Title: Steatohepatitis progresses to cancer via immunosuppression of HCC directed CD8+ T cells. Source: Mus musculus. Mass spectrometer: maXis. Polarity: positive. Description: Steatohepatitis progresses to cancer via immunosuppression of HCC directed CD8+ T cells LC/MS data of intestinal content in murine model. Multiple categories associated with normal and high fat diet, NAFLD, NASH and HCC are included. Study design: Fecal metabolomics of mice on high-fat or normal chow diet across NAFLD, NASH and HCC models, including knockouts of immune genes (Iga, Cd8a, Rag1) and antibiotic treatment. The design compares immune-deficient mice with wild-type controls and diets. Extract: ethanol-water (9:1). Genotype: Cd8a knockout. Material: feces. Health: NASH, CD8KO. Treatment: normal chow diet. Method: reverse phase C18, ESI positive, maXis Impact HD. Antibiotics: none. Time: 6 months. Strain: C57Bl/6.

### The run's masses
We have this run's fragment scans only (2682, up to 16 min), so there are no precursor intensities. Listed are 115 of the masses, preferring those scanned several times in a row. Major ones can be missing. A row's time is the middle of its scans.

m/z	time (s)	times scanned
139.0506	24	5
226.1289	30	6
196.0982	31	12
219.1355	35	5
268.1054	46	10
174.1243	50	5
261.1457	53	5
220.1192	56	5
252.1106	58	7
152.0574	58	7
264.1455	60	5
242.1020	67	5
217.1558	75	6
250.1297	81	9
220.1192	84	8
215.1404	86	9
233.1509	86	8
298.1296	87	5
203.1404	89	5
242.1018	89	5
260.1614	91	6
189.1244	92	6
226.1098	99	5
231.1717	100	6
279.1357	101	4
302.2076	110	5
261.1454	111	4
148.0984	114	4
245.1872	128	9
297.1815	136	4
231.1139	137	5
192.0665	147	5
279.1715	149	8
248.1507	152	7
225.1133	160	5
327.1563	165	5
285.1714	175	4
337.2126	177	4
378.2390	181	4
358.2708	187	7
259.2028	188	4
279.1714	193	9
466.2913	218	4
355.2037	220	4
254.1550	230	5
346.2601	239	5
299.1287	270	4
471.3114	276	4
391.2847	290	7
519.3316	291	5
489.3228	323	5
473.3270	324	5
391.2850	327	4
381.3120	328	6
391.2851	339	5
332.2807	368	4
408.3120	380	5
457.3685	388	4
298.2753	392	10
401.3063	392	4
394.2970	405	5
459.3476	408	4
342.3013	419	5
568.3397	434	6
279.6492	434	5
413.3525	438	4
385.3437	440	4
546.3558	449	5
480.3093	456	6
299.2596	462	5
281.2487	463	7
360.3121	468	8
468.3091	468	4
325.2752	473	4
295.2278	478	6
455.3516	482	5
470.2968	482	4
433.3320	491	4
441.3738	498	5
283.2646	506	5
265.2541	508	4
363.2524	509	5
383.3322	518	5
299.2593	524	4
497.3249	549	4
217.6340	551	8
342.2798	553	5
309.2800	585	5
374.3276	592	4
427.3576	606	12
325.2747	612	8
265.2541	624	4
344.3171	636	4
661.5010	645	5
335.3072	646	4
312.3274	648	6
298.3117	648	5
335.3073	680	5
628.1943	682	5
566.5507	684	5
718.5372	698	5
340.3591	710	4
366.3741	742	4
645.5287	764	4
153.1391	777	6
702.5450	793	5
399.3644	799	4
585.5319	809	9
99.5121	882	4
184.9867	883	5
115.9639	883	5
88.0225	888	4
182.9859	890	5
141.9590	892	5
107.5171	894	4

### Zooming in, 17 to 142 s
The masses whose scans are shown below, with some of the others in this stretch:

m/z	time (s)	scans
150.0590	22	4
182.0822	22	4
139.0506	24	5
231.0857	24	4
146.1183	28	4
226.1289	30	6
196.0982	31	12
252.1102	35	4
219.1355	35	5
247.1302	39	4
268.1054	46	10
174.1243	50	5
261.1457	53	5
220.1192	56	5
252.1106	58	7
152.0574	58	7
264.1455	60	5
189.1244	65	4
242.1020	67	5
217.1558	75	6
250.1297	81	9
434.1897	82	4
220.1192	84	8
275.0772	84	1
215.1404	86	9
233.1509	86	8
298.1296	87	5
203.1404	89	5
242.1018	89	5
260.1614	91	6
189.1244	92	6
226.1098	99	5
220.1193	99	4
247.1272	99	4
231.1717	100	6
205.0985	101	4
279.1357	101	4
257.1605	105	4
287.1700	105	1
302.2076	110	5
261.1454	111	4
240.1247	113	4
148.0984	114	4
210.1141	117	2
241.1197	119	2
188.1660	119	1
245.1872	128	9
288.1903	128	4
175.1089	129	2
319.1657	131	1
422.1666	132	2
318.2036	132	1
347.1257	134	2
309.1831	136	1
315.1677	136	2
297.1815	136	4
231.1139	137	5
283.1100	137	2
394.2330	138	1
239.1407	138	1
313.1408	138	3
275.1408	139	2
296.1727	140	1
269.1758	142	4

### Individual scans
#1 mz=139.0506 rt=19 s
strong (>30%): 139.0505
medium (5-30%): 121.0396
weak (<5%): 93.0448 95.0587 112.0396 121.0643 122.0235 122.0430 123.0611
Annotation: Likely formula C6H6N2O2 ([M+H]+, ion C6H7N2O2+). Confidence 0.96.
Assigned peaks:
  139.0505 precursor
  122.0235 C6H4NO2+ (NH3 lost)
  121.0396 C6H5N2O+ (H2O lost)
  112.0396 C5H6NO2+ (HCN lost)
  93.0448 C5H5N2+ (CH2O2 lost)
Possible structures for C6H6N2O2 [M+H]+ (probability):
  0.47 Urocanic acid, O=C(O)C=Cc1cnc[nH]1
  0.05 2-aminonicotinic acid, Nc1ncccc1C(=O)O
  0.03 4-aminonicotinic acid, Nc1ccncc1C(=O)O
  0.45 other

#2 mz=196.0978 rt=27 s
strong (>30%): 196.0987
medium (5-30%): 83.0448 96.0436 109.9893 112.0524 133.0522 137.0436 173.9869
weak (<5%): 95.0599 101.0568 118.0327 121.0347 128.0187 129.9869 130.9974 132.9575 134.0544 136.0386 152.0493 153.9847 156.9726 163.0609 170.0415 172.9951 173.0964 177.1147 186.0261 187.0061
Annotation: Likely formula C10H13NO3 ([M+H]+, ion C10H14NO3+).

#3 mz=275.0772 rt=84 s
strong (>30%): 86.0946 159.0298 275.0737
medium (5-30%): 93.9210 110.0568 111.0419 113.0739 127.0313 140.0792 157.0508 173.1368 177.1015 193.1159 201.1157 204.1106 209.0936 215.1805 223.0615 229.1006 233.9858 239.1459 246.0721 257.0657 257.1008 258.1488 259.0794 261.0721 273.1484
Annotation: Ion formula probably C10H12N4NaO4+. This ion alone may not settle the call.

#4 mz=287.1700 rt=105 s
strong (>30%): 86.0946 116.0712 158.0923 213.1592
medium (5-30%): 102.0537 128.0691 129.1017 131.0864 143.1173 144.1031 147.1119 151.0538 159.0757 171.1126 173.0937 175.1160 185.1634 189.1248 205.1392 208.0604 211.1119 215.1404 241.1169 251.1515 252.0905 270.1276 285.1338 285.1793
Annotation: Small ions: 147.1119 C6H15N2O2+, 144.1031 C7H14NO2+, 116.0712 C5H10NO2+.

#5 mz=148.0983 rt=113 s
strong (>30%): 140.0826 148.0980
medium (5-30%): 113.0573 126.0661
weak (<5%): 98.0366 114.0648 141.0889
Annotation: Ion formula probably C6H14NO3+. A better scan would help confirm this.

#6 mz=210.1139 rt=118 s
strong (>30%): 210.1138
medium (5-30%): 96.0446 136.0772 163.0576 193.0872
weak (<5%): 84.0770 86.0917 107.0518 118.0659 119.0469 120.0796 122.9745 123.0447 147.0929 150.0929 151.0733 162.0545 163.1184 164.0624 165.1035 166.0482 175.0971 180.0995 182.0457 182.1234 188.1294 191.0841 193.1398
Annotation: Likely formula C11H15NO3 ([M+H]+, ion C11H16NO3+). Confidence 0.92.
Assigned peaks:
  210.1138 precursor
  193.0872 C11H13O3+ (NH3 lost)
  162.0545 C9H8NO2+
  150.0929 C9H12NO+ (C2H4O2 lost)
  136.0772 C8H10NO+ (C3H6O2 lost)
  123.0447 C7H7O2+ (C4H9NO lost)
  118.0659 C8H8N+ (C3H8O3 lost)
  96.0446 C5H6NO+ (C6H10O2 lost)
Possible structures for C11H15NO3 [M+H]+ (probability):
  0.26 Tyrosine ethyl ester, CCOC(=O)C(N)Cc1ccc(O)cc1
  0.74 other

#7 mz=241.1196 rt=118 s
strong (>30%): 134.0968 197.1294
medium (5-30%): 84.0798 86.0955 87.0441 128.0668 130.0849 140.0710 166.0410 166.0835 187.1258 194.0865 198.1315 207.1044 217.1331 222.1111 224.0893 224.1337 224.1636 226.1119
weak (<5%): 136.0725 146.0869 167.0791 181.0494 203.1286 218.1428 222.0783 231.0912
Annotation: Ion formula probably C11H17N2O4+. Confidence 0.55.
Assigned peaks:
  197.1294 C10H17N2O2+ (CO2 lost)
  181.0494 C9H9O4+ (C2H8N2 lost)
  140.0710 C7H10NO2+ (C4H7NO2 lost)
  134.0968 C9H12N+ (C2H5NO4 lost)
  87.0441 C4H7O2+ (C7H10N2O2 lost)
  86.0955 C5H12N+ (C6H5NO4 lost)
  84.0798 C5H10N+ (C6H7NO4 lost)

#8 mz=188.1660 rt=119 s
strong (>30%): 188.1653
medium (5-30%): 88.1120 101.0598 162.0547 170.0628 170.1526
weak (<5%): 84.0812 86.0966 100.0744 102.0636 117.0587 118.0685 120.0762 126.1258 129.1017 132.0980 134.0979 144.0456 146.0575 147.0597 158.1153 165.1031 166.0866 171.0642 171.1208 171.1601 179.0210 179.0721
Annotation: Ion formula probably C10H22NO2+. This spectrum alone may not be enough to confirm it.

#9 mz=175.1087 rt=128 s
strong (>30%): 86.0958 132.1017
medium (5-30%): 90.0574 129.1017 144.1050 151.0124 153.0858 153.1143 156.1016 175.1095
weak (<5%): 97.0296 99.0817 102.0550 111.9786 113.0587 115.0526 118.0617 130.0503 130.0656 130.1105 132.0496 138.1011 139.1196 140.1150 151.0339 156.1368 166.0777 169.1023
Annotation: Likely formula C7H14N2O3 ([M+H]+, ion C7H15N2O3+). Confidence 0.90. Class: Carboxylic acids and derivatives. A better scan would help confirm this.
Assigned peaks:
  175.1095 precursor
  132.1017 C6H14NO2+ (HNCO lost)
  130.0503 C5H8NO3+ (C2H7N lost)
  129.1017 C6H13N2O+ (CH2O2 lost)
  86.0958 C5H12N+ (C2H3NO3 lost)

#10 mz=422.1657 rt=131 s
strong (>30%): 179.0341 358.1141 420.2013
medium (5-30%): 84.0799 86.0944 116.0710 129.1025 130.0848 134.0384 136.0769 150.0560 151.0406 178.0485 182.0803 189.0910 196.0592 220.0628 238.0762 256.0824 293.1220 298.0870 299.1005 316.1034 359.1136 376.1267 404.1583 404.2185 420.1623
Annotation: Ion formula probably C17H28NO11+. Confidence 0.59.
Assigned peaks:
  404.1583 C17H26NO10+ (H2O lost)
  376.1267 C15H22NO10+ (C2H6O lost)
  358.1141 C15H20NO9+
  316.1034 C13H18NO8+ (C4H10O3 lost)
  293.1220 C12H21O8+ (C5H7NO3 lost)
  256.0824 C11H14NO6+ (C6H14O5 lost)
  189.0910 C12H13O2+
  182.0803 C9H12NO3+
  179.0341 C9H7O4+
  151.0406 C8H7O3+
  150.0560 C8H8NO2+
  136.0769 C8H10NO+
  116.0710 C5H10NO2+
  84.0799 C5H10N+

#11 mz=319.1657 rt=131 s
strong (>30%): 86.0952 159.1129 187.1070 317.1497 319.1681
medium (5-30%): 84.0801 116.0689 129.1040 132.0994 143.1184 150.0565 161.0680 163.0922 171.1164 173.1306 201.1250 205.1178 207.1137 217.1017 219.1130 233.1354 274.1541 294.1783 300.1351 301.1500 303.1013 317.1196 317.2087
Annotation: Ion formula probably C17H23N2O4+.

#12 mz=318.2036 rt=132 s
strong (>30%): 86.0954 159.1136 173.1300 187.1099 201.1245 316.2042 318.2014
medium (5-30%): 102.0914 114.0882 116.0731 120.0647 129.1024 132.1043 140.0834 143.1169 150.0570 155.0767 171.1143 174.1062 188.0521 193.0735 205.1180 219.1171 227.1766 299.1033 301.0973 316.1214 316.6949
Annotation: Likely formula C14H27N3O5 ([M+H]+, ion C14H28N3O5+). A better scan would help confirm this. Confidence 0.92.
Assigned peaks:
  318.2014 precursor
  227.1766 C12H23N2O2+ (C2H5NO3 lost)
  205.1180 C8H17N2O4+ (C6H11NO lost)
  201.1245 C9H17N2O3+ (C5H11NO2 lost)
  173.1300 C8H17N2O2+ (C6H11NO3 lost)
  171.1143 C8H15N2O2+ (C6H13NO3 lost)
  159.1136 C7H15N2O2+ (C7H13NO3 lost)
  143.1169 C7H15N2O+ (C7H13NO4 lost)
  129.1024 C6H13N2O+ (C8H15NO4 lost)
  120.0647 C4H10NO3+ (C10H18N2O2 lost)
  102.0914 C5H12NO+
  86.0954 C5H12N+

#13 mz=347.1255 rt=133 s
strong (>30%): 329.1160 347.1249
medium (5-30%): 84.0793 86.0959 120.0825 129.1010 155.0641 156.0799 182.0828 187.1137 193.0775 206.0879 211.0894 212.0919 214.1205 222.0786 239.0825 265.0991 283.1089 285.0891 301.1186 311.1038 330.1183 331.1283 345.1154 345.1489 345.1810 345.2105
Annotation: Ion formula probably C17H19N2O6+.

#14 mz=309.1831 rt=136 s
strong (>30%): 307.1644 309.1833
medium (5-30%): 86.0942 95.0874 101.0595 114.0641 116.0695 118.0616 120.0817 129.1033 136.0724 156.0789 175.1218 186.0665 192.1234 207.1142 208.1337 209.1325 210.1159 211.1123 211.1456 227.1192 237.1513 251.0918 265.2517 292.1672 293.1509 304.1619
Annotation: Small ions: 129.1033 C6H13N2O+, 120.0817 C8H10N+, 116.0695 C5H10NO2+.

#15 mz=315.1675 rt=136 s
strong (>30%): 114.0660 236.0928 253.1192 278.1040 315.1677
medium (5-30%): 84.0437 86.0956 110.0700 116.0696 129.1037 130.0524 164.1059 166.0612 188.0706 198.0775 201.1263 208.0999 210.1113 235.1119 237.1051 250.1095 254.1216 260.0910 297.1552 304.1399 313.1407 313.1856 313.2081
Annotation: Small ions: 129.1037 C6H13N2O+, 116.0696 C5H10NO2+, 86.0956 C5H12N+.

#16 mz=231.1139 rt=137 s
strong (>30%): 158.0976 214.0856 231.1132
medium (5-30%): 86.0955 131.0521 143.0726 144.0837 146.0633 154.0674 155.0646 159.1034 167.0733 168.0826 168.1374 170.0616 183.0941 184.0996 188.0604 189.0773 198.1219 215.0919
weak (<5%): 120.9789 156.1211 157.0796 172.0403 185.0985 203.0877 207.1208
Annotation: Likely formula C13H14N2O2 ([M+H]+, ion C13H15N2O2+). Confidence 0.87.
Assigned peaks:
  231.1132 precursor
  214.0856 C13H12NO2+ (NH3 lost)
  172.0403 C10H6NO2+ (C3H9N lost)
  170.0616 C11H8NO+ (C2H7NO lost)
  168.0826 C12H10N+ (CH5NO2 lost)
  158.0976 C11H12N+ (C2H3NO2 lost)
Possible structures for C13H14N2O2 [M+H]+ (probability):
  0.32 Tetrahydroharman-3-carboxylic acid, CC1NC(C(=O)O)Cc2c1[nH]c1ccccc21
  0.68 other

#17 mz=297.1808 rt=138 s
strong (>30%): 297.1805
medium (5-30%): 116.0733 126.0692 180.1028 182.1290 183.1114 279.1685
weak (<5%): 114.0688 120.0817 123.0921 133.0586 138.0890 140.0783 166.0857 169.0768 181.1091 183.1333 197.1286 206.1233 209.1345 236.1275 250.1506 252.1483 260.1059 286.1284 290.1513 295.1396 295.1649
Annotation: Ion formula probably C15H25N2O4+. A better scan would help confirm this.

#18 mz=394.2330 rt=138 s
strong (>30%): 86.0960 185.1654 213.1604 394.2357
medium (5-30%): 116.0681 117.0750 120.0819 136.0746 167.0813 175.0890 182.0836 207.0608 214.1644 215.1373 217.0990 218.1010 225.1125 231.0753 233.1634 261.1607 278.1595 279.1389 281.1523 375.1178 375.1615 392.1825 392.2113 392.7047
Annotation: Likely formula C20H31N3O5 ([M+H]+, ion C20H32N3O5+). A better scan would help confirm this. Confidence 0.90.
Assigned peaks:
  394.2357 precursor
  279.1389 C19H19O2+
  261.1607 C15H21N2O2+ (C5H11NO3 lost)
  225.1125 C12H17O4+ (C8H15N3O lost)
  218.1010 C9H16NO5+ (C11H16N2 lost)
  217.0990 C12H13N2O2+ (C8H19NO3 lost)
  213.1604 C11H21N2O2+ (C9H11NO3 lost)
  185.1654 C10H21N2O+
  167.0813 C8H11N2O2+
  120.0819 C8H10N+
  86.0960 C5H12N+

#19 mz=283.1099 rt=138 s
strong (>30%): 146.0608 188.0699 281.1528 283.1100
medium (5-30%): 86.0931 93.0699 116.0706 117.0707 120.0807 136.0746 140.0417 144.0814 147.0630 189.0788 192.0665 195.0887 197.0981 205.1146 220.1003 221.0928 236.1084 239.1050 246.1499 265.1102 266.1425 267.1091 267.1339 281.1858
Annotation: Ion formula probably C16H15N2O3+. A better scan would help confirm this. Confidence 0.56.
Assigned peaks:
  283.1100 precursor
  197.0981 C14H13O+ (C2H2N2O2 lost)
  192.0665 C10H10NO3+ (C6H5N lost)
  188.0699 C11H10NO2+ (C5H5NO lost)
  146.0608 C9H8NO+ (C7H7NO2 lost)
  144.0814 C10H10N+ (C6H5NO3 lost)
  120.0807 C8H10N+ (C8H5NO3 lost)
  117.0707 C9H9+ (C7H6N2O3 lost)
  93.0699 C7H9+ (C9H6N2O3 lost)

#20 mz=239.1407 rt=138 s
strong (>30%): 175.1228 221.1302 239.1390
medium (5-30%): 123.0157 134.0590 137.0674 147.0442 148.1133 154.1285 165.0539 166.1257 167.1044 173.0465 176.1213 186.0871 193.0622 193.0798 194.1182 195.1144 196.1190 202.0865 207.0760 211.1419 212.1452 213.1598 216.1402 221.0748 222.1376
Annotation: Ion formula probably C12H19N2O3+. A better scan would help confirm this. Confidence 0.89.
Assigned peaks:
  239.1390 precursor
  221.1302 C12H17N2O2+ (H2O lost)
  195.1144 C10H15N2O2+ (C2H4O lost)
  194.1182 C11H16NO2+ (CH3NO lost)
  175.1228 C11H15N2+ (CH2O2 + H2O lost)
  165.0539 C9H9O3+ (C3H10N2 lost)
  148.1133 C10H14N+ (C2H5NO3 lost)
  147.0442 C9H7O2+
  134.0590 C8H8NO+ (C4H11NO2 lost)

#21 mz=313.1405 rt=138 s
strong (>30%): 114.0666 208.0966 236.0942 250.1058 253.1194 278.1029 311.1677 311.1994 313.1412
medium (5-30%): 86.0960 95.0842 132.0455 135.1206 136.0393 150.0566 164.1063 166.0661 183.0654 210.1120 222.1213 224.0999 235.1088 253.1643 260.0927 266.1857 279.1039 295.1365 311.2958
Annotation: Ion formula probably C14H21N2O6+. A better scan would help confirm this. Confidence 0.79.
Assigned peaks:
  313.1412 precursor
  278.1029 C14H16NO5+ (H2O + NH3 lost)
  260.0927 C14H14NO4+ (2 H2O + NH3 lost)
  253.1194 C12H17N2O4+ (C2H4O2 lost)
  236.0942 C12H14NO4+ (C2H7NO2 lost)
  235.1088 C12H15N2O3+ (C2H6O3 lost)
  210.1120 C11H16NO3+ (C3H5NO3 lost)
  208.0966 C11H14NO3+ (C3H7NO3 lost)
  183.0654 C9H11O4+ (C5H10N2O2 lost)
  166.0661 C12H8N+
  164.1063 C10H14NO+ (C4H7NO5 lost)
  150.0566 C8H8NO2+ (C6H13NO4 lost)
  136.0393 C7H6NO2+ (C7H15NO4 lost)
  132.0455 C8H6NO+ (C6H15NO5 lost)
  86.0960 C5H12N+

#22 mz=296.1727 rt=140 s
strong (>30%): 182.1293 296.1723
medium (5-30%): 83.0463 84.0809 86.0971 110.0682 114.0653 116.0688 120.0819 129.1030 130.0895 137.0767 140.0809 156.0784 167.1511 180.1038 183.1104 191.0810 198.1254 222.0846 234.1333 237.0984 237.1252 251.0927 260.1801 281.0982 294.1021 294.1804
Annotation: Mass differences fit C3H9N to 237.0984. Small ions: 120.0819 C8H10N+, 114.0653 C4H8N3O+, 86.0971 C5H12N+, 84.0809 C5H10N+.

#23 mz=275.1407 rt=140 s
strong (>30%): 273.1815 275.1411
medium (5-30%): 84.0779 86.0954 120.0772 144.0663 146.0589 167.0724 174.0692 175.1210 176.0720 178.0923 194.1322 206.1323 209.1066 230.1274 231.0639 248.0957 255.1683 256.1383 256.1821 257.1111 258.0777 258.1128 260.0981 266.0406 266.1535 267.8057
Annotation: Small ions: 144.0663 C6H10NO3+, 86.0954 C5H12N+.

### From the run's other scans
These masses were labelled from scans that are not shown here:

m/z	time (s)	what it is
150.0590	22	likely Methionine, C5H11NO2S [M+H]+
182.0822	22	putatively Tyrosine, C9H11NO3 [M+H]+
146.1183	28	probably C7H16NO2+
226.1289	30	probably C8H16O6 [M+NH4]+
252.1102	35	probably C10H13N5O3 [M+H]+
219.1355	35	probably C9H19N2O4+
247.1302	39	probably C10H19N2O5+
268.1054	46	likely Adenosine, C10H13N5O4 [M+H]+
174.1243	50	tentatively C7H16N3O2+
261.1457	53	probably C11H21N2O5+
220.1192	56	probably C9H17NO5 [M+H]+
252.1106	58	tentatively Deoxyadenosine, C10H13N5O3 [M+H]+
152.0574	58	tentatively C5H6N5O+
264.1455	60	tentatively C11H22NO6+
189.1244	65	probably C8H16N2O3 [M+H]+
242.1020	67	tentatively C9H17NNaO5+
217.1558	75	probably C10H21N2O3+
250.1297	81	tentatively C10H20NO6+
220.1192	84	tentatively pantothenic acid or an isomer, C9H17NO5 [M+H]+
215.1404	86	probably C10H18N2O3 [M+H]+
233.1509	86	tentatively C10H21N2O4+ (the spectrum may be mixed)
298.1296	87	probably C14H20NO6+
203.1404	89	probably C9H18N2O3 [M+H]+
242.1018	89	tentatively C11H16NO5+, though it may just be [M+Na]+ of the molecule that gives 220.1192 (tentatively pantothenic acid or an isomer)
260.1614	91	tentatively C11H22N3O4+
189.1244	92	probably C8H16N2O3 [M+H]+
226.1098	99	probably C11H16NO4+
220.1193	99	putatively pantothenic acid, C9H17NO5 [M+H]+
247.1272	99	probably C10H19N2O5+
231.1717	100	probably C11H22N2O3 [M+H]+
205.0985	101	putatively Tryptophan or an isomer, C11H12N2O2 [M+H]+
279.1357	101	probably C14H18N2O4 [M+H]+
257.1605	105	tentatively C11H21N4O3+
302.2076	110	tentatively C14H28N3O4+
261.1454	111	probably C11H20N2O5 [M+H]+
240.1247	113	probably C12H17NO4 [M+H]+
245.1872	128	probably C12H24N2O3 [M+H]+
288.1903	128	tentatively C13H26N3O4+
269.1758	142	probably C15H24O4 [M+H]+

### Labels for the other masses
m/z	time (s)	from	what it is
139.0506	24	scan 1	probably C6H6N2O2 [M+H]+
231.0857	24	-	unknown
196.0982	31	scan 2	probably C10H13NO3 [M+H]+
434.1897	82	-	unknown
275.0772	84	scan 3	tentatively C10H12N4NaO4+
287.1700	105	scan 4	unknown
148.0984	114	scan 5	tentatively C6H14NO3+
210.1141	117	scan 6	probably C11H15NO3 [M+H]+
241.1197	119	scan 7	tentatively C11H17N2O4+
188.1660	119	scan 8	tentatively C10H22NO2+
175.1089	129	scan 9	probably C7H14N2O3 [M+H]+
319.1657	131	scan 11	tentatively C17H23N2O4+
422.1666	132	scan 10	tentatively C17H28NO11+
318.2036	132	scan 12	probably C14H27N3O5 [M+H]+
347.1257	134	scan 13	tentatively C17H19N2O6+
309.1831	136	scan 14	unknown
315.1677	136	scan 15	unknown
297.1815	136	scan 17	tentatively C15H25N2O4+
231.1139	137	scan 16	probably C13H14N2O2 [M+H]+
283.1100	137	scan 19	tentatively C16H15N2O3+
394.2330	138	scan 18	probably C20H31N3O5 [M+H]+
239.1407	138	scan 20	tentatively C12H19N2O3+
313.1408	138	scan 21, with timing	tentatively C14H21N2O6+, though it may just be [M+2Na-H]+ of the molecule that gives 269.1758 (C15H24O4)
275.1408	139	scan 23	unknown
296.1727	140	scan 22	unknown